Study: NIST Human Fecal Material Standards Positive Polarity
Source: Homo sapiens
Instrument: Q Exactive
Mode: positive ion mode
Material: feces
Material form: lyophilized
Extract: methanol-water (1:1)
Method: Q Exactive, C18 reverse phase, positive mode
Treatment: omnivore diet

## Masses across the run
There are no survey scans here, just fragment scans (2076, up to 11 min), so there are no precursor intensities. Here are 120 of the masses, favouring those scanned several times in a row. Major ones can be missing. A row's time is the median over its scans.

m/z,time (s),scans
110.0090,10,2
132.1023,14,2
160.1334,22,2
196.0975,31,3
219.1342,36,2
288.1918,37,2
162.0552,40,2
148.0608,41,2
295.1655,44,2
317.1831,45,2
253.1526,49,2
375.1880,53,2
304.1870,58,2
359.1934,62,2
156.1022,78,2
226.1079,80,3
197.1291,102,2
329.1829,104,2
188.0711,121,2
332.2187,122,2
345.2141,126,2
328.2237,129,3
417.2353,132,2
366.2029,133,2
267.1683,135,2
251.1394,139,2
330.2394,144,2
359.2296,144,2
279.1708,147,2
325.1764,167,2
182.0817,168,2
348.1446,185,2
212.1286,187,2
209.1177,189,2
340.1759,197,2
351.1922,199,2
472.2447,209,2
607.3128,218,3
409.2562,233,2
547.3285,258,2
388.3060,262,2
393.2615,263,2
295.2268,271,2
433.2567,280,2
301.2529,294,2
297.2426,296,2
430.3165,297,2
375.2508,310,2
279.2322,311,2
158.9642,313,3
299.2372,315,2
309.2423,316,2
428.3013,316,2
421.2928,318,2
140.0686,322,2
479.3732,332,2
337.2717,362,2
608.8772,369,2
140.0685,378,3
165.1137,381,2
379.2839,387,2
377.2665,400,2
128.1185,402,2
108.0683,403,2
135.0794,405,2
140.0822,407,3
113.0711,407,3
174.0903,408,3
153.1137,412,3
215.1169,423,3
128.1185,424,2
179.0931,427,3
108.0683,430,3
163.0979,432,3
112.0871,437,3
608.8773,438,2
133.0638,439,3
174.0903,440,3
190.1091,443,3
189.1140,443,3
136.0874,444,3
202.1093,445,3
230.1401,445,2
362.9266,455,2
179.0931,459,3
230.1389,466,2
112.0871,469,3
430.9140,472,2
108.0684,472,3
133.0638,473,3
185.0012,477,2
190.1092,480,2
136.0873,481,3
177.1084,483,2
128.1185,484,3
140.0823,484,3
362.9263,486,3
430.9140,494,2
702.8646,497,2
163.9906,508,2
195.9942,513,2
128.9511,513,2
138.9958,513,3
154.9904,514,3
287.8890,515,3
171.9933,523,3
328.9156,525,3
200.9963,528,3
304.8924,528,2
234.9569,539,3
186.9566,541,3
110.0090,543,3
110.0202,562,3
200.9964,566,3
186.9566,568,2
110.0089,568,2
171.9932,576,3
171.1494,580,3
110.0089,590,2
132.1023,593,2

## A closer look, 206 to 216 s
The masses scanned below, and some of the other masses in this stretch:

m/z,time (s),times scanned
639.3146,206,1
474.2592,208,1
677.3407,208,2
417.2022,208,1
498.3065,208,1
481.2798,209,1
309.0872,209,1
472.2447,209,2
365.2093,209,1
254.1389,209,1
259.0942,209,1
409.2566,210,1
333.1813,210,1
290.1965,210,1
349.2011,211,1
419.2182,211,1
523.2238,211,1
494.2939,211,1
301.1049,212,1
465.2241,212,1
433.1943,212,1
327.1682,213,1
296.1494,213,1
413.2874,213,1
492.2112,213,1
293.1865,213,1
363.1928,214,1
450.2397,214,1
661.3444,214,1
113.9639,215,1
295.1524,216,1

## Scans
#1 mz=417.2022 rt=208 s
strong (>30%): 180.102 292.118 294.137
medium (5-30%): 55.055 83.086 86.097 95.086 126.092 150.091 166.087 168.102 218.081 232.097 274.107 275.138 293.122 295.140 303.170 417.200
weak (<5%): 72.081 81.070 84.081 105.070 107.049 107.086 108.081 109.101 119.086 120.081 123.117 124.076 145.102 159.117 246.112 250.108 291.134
Likely metal adduct ion.

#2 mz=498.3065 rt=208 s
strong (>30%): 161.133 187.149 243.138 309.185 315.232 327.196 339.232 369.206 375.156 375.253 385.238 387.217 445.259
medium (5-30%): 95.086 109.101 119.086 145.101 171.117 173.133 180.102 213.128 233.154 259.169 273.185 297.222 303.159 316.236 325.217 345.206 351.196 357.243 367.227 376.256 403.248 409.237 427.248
Composition C26H44NO8+; not identified further.
Peak formulas, by exact mass: m/z 95.086 C7H11+; m/z 109.101 C8H13+; m/z 119.086 C9H11+; m/z 145.101 C11H13+; m/z 161.133 C12H17+; m/z 171.117 C13H15+; m/z 173.133 C13H17+; m/z 180.102 C10H14NO2+; m/z 187.149 C14H19+; m/z 213.128 C15H17O+; m/z 233.154 C15H21O2+; m/z 243.138 C16H19O2+; m/z 259.169 C17H23O2+; m/z 273.185 C18H25O2+; m/z 315.232 C21H31O2+; m/z 339.232 C23H31O2+; m/z 351.196 C23H27O3+; m/z 357.243 C23H33O3+; m/z 367.227 C24H31O3+; m/z 369.206 C23H29O4+; m/z 375.253 C23H35O4+; m/z 385.238 C24H33O4+; m/z 387.217 C23H31O5+; m/z 403.248 C24H35O5+; m/z 409.237 C26H33O4+; m/z 427.248 C26H35O5+; m/z 445.259 C26H37O6+ loss of 2 H2O + NH3

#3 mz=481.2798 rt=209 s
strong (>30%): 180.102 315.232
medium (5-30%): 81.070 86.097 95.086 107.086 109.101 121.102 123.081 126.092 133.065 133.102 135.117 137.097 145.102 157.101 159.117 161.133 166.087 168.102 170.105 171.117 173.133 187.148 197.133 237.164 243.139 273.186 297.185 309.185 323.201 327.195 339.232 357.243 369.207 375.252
Low-mass fragments fit 173.133 C13H17+, 171.117 C13H15+, 161.133 C12H17+, 159.117 C12H15+, 157.101 C12H13+, 145.102 C11H13+, 137.097 C9H13O+, 135.117 C10H15+, 133.102 C10H13+, 126.092 C7H12NO+, 123.081 C8H11O+, 121.102 C9H13+, 109.101 C8H13+, 107.086 C8H11+, 95.086 C7H11+, 86.097 C5H12N+, 81.070 C6H9+. No confident formula. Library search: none.

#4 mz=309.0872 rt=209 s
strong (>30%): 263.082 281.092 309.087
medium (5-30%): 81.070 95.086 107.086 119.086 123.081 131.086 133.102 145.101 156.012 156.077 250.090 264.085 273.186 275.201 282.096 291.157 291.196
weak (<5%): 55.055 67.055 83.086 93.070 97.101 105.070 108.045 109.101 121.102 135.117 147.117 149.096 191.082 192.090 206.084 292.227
Ion C17H13N2O4+, likely [M+H]+ of C17H12N2O4; structure open.
Peak formulas, by exact mass: m/z 67.055 C5H7+; m/z 108.045 C6H6NO+; m/z 263.082 C16H11N2O2+ loss of CH2O2; m/z 281.092 C16H13N2O3+ loss of CO; m/z 309.087 C17H13N2O4+ precursor
Possible structures for C17H12N2O4 [M+H]+ (probability): Flazin, O=C(O)c1cc2c([nH]c3ccccc32)c(-c2ccc(CO)o2)n1 (0.47); O=C(O)c1ccc2c(=O)n3c(c(O)c2n1)-c1ccccc1CC3 (0.07); something else (0.46)

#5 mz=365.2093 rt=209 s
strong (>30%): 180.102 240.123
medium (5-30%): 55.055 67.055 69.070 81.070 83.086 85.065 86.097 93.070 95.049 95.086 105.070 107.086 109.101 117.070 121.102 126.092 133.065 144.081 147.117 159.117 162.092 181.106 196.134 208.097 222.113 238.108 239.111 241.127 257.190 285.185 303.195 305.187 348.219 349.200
Low-mass fragments fit 159.117 C12H15+, 147.117 C11H15+, 144.081 C10H10N+, 126.092 C7H12NO+, 121.102 C9H13+, 117.070 C9H9+, 109.101 C8H13+, 107.086 C8H11+, 105.070 C8H9+, 95.086 C7H11+, 95.049 C6H7O+, 93.070 C7H9+, 86.097 C5H12N+, 85.065 C5H9O+, 83.086 C6H11+, 81.070 C6H9+, 69.070 C5H9+, 67.055 C5H7+, 55.055 C4H7+. No confident formula. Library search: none.

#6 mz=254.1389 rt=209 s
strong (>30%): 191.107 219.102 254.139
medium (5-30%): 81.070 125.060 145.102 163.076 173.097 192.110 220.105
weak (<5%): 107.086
Likely Ibuprofen carboxy acid, CC(Cc1ccc(C(C)C(=O)O)cc1)C(=O)O (C13H16O4, [M+NH4]+). Likely class: Phenylpropanoic acids.
Peak formulas, by exact mass: m/z 81.070 C6H9+; m/z 125.060 C7H9O2+; m/z 145.102 C11H13+; m/z 163.076 C10H11O2+ loss of C3H9NO2; m/z 173.097 C12H13O+; m/z 191.107 C12H15O2+ loss of CH5NO2; m/z 219.102 C13H15O3+ loss of H2O + NH3; m/z 254.139 C13H20NO4+ precursor
Possible structures for C13H16O4 [M+NH4]+ (probability): Ibuprofen carboxy acid, CC(Cc1ccc(C(C)C(=O)O)cc1)C(=O)O (0.90); something else (0.10)

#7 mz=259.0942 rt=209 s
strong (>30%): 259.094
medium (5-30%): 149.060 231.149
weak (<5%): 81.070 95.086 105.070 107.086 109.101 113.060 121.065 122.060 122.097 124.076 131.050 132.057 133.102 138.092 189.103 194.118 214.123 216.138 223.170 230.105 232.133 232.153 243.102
Elutes with scan 6, and the two masses fit one molecule, C13H16O4, as [M+NH4]+ there and [M+Na]+ here. So this ion is probably C13H16NaO4+.
Peak formulas, by exact mass: m/z 81.070 C6H9+; m/z 95.086 C7H11+; m/z 105.070 C8H9+; m/z 107.086 C8H11+; m/z 109.101 C8H13+; m/z 113.060 C6H9O2+; m/z 121.065 C8H9O+; m/z 131.050 C9H7O+; m/z 133.102 C10H13+; m/z 149.060 C9H9O2+; m/z 259.094 C13H16NaO4+ precursor

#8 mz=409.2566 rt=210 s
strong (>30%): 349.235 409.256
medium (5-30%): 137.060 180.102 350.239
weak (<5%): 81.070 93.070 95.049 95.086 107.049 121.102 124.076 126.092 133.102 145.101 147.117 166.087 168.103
Ion C21H38NaO6+, likely [M+Na]+ of C21H38O6; structure open.
Peak formulas, by exact mass: m/z 81.070 C6H9+; m/z 133.102 C10H13+; m/z 137.060 C8H9O2+; m/z 349.235 C19H34NaO4+ loss of C2H4O2; m/z 409.256 C21H38NaO6+ precursor

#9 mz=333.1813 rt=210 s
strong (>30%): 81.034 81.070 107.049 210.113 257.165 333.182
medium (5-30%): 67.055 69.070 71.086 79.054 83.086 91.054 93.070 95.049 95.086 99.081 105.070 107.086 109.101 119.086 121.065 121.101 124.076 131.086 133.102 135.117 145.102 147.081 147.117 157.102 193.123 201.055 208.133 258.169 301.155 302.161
Ion C18H25N2O4+, likely [M+H]+ of C18H24N2O4; structure open. This scan alone may not settle the call.
Peak formulas, by exact mass: m/z 67.055 C5H7+; m/z 69.070 C5H9+; m/z 71.086 C5H11+; m/z 79.054 C6H7+; m/z 81.034 C5H5O+; m/z 81.070 C6H9+; m/z 83.086 C6H11+; m/z 91.054 C7H7+; m/z 93.070 C7H9+; m/z 95.049 C6H7O+; m/z 95.086 C7H11+; m/z 99.081 C6H11O+; m/z 105.070 C8H9+; m/z 107.049 C7H7O+; m/z 107.086 C8H11+; m/z 109.101 C8H13+; m/z 119.086 C9H11+; m/z 121.065 C8H9O+; m/z 121.101 C9H13+; m/z 124.076 C7H10NO+; m/z 131.086 C10H11+; m/z 133.102 C10H13+; m/z 135.117 C10H15+; m/z 145.102 C11H13+; m/z 147.081 C10H11O+; m/z 147.117 C11H15+; m/z 157.102 C12H13+; m/z 193.123 C12H17O2+; m/z 201.055 C12H9O3+; m/z 208.133 C12H18NO2+; m/z 210.113 C11H16NO3+; m/z 257.165 C16H21N2O+ loss of C2H4O3; m/z 301.155 C17H21N2O3+ loss of CH4O; m/z 333.182 C18H25N2O4+ precursor

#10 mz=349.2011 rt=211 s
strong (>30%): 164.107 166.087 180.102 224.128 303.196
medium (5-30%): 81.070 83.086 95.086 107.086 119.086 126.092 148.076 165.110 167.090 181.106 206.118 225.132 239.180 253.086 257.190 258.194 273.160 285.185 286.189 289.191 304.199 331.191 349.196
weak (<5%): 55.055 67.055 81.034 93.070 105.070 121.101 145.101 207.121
Ion formula probably C20H29O5+. This scan alone may not settle the call. Much of the strong signal is not assigned to this ion.

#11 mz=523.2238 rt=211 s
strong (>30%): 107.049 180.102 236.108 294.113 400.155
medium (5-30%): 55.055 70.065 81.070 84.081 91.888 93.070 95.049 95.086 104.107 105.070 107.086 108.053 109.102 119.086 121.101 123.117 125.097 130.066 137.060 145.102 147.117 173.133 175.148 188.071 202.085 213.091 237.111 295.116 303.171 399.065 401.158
Low-mass fragments fit 173.133 C13H17+, 147.117 C11H15+, 145.102 C11H13+, 137.060 C8H9O2+, 130.066 C9H8N+, 125.097 C8H13O+, 123.117 C9H15+, 121.101 C9H13+, 119.086 C9H11+, 109.102 C8H13+, 107.086 C8H11+, 107.049 C7H7O+, 105.070 C8H9+, 104.107 C5H14NO+, 95.086 C7H11+, 95.049 C6H7O+, 93.070 C7H9+, 84.081 C5H10N+, 81.070 C6H9+, 70.065 C4H8N+, 55.055 C4H7+. Possible markers: 130.066 (indole methylene), 104.107 (choline). Tentative formulas, best first: C32H31N2O5+, score 0.39. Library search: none.

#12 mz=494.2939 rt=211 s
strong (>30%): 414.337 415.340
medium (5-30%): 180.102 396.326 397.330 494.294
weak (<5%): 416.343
Ion C27H44NO5S+, likely [M+H]+ of C27H43NO5S; structure open.
Peak formulas, by exact mass: m/z 180.102 C10H14NO2+; m/z 396.326 C27H42NO+ loss of H2O4S; m/z 414.337 C27H44NO2+ loss of SO3; m/z 494.294 C27H44NO5S+ precursor

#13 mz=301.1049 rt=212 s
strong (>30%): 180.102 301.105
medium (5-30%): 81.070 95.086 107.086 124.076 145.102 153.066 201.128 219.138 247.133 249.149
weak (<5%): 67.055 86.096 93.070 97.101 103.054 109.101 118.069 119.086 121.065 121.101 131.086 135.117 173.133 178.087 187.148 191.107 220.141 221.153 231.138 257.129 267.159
Composition C15H18NaO5+; not identified further. This ion alone may not settle the call. Much of the strong signal is not assigned to this ion.

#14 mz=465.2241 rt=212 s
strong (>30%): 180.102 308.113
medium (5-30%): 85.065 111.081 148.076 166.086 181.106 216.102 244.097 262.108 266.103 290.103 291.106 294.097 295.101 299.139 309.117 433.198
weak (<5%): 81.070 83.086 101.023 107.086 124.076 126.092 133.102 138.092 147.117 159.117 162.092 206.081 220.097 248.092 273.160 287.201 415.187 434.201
Mass differences fit CH4O to 433.198. Low-mass fragments fit 111.081 C7H11O+, 85.065 C5H9O+. No confident formula. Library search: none.

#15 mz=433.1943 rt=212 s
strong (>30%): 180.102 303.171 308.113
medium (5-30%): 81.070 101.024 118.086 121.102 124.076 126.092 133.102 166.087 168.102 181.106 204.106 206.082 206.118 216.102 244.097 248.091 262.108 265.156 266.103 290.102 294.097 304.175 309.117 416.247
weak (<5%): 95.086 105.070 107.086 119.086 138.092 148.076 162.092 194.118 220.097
Low-mass fragments fit 133.102 C10H13+, 126.092 C7H12NO+, 124.076 C7H10NO+, 121.102 C9H13+, 118.086 C5H12NO2+, 101.024 C4H5O3+, 81.070 C6H9+. No confident formula. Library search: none.

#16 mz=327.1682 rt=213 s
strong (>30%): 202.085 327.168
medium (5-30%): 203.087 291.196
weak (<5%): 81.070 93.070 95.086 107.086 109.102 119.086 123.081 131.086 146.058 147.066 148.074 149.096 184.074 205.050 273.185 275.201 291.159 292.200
Low-mass fragments fit 147.066 C6H11O4+, 95.086 C7H11+, 81.070 C6H9+. No confident formula. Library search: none.

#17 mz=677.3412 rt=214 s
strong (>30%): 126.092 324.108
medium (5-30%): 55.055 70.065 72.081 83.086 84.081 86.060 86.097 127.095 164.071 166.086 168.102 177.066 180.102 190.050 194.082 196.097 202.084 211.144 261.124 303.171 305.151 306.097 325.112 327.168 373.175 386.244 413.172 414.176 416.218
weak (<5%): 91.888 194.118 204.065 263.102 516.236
Low-mass fragments fit 126.092 C7H12NO+, 86.097 C5H12N+, 86.060 C4H8NO+, 84.081 C5H10N+, 83.086 C6H11+, 72.081 C4H10N+, 70.065 C4H8N+, 55.055 C4H7+. No confident formula. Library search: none.

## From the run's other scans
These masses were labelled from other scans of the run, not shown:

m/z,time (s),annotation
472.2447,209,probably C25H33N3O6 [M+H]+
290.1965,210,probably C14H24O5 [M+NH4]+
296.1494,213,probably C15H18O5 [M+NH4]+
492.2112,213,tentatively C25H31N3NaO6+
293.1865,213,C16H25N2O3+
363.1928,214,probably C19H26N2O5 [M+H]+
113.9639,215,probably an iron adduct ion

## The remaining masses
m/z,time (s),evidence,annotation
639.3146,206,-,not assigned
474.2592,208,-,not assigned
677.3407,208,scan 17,not assigned
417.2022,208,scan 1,probably a metal adduct ion
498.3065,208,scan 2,C26H44NO8+
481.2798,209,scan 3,not assigned
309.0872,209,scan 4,probably C17H12N2O4 [M+H]+
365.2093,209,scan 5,not assigned
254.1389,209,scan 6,"likely Ibuprofen carboxy acid, C13H16O4 [M+NH4]+"
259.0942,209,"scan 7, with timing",probably [M+Na]+ of the molecule that gives 254.1389 (likely Ibuprofen carboxy acid)
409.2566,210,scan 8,probably C21H38O6 [M+Na]+
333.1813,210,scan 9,probably C18H24N2O4 [M+H]+
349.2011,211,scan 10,tentatively C20H29O5+ (the spectrum may be mixed)
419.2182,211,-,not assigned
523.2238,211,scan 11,not assigned
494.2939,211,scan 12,probably C27H43NO5S [M+H]+
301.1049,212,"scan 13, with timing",probably [M+Na]+ of the molecule that gives 296.1494 (C15H18O5)
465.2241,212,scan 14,not assigned
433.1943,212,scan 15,not assigned
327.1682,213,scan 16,not assigned
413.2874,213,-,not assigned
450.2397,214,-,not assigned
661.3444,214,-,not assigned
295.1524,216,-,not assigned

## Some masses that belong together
- At 209 s, 2 masses probably come from one molecule, likely Ibuprofen carboxy acid (C13H16O4): 254.1389 [M+NH4]+ and 259.0942 [M+Na]+.
- At 213 s, 2 masses probably come from one molecule, C15H18O5: 296.1494 [M+NH4]+ and 301.1049 [M+Na]+.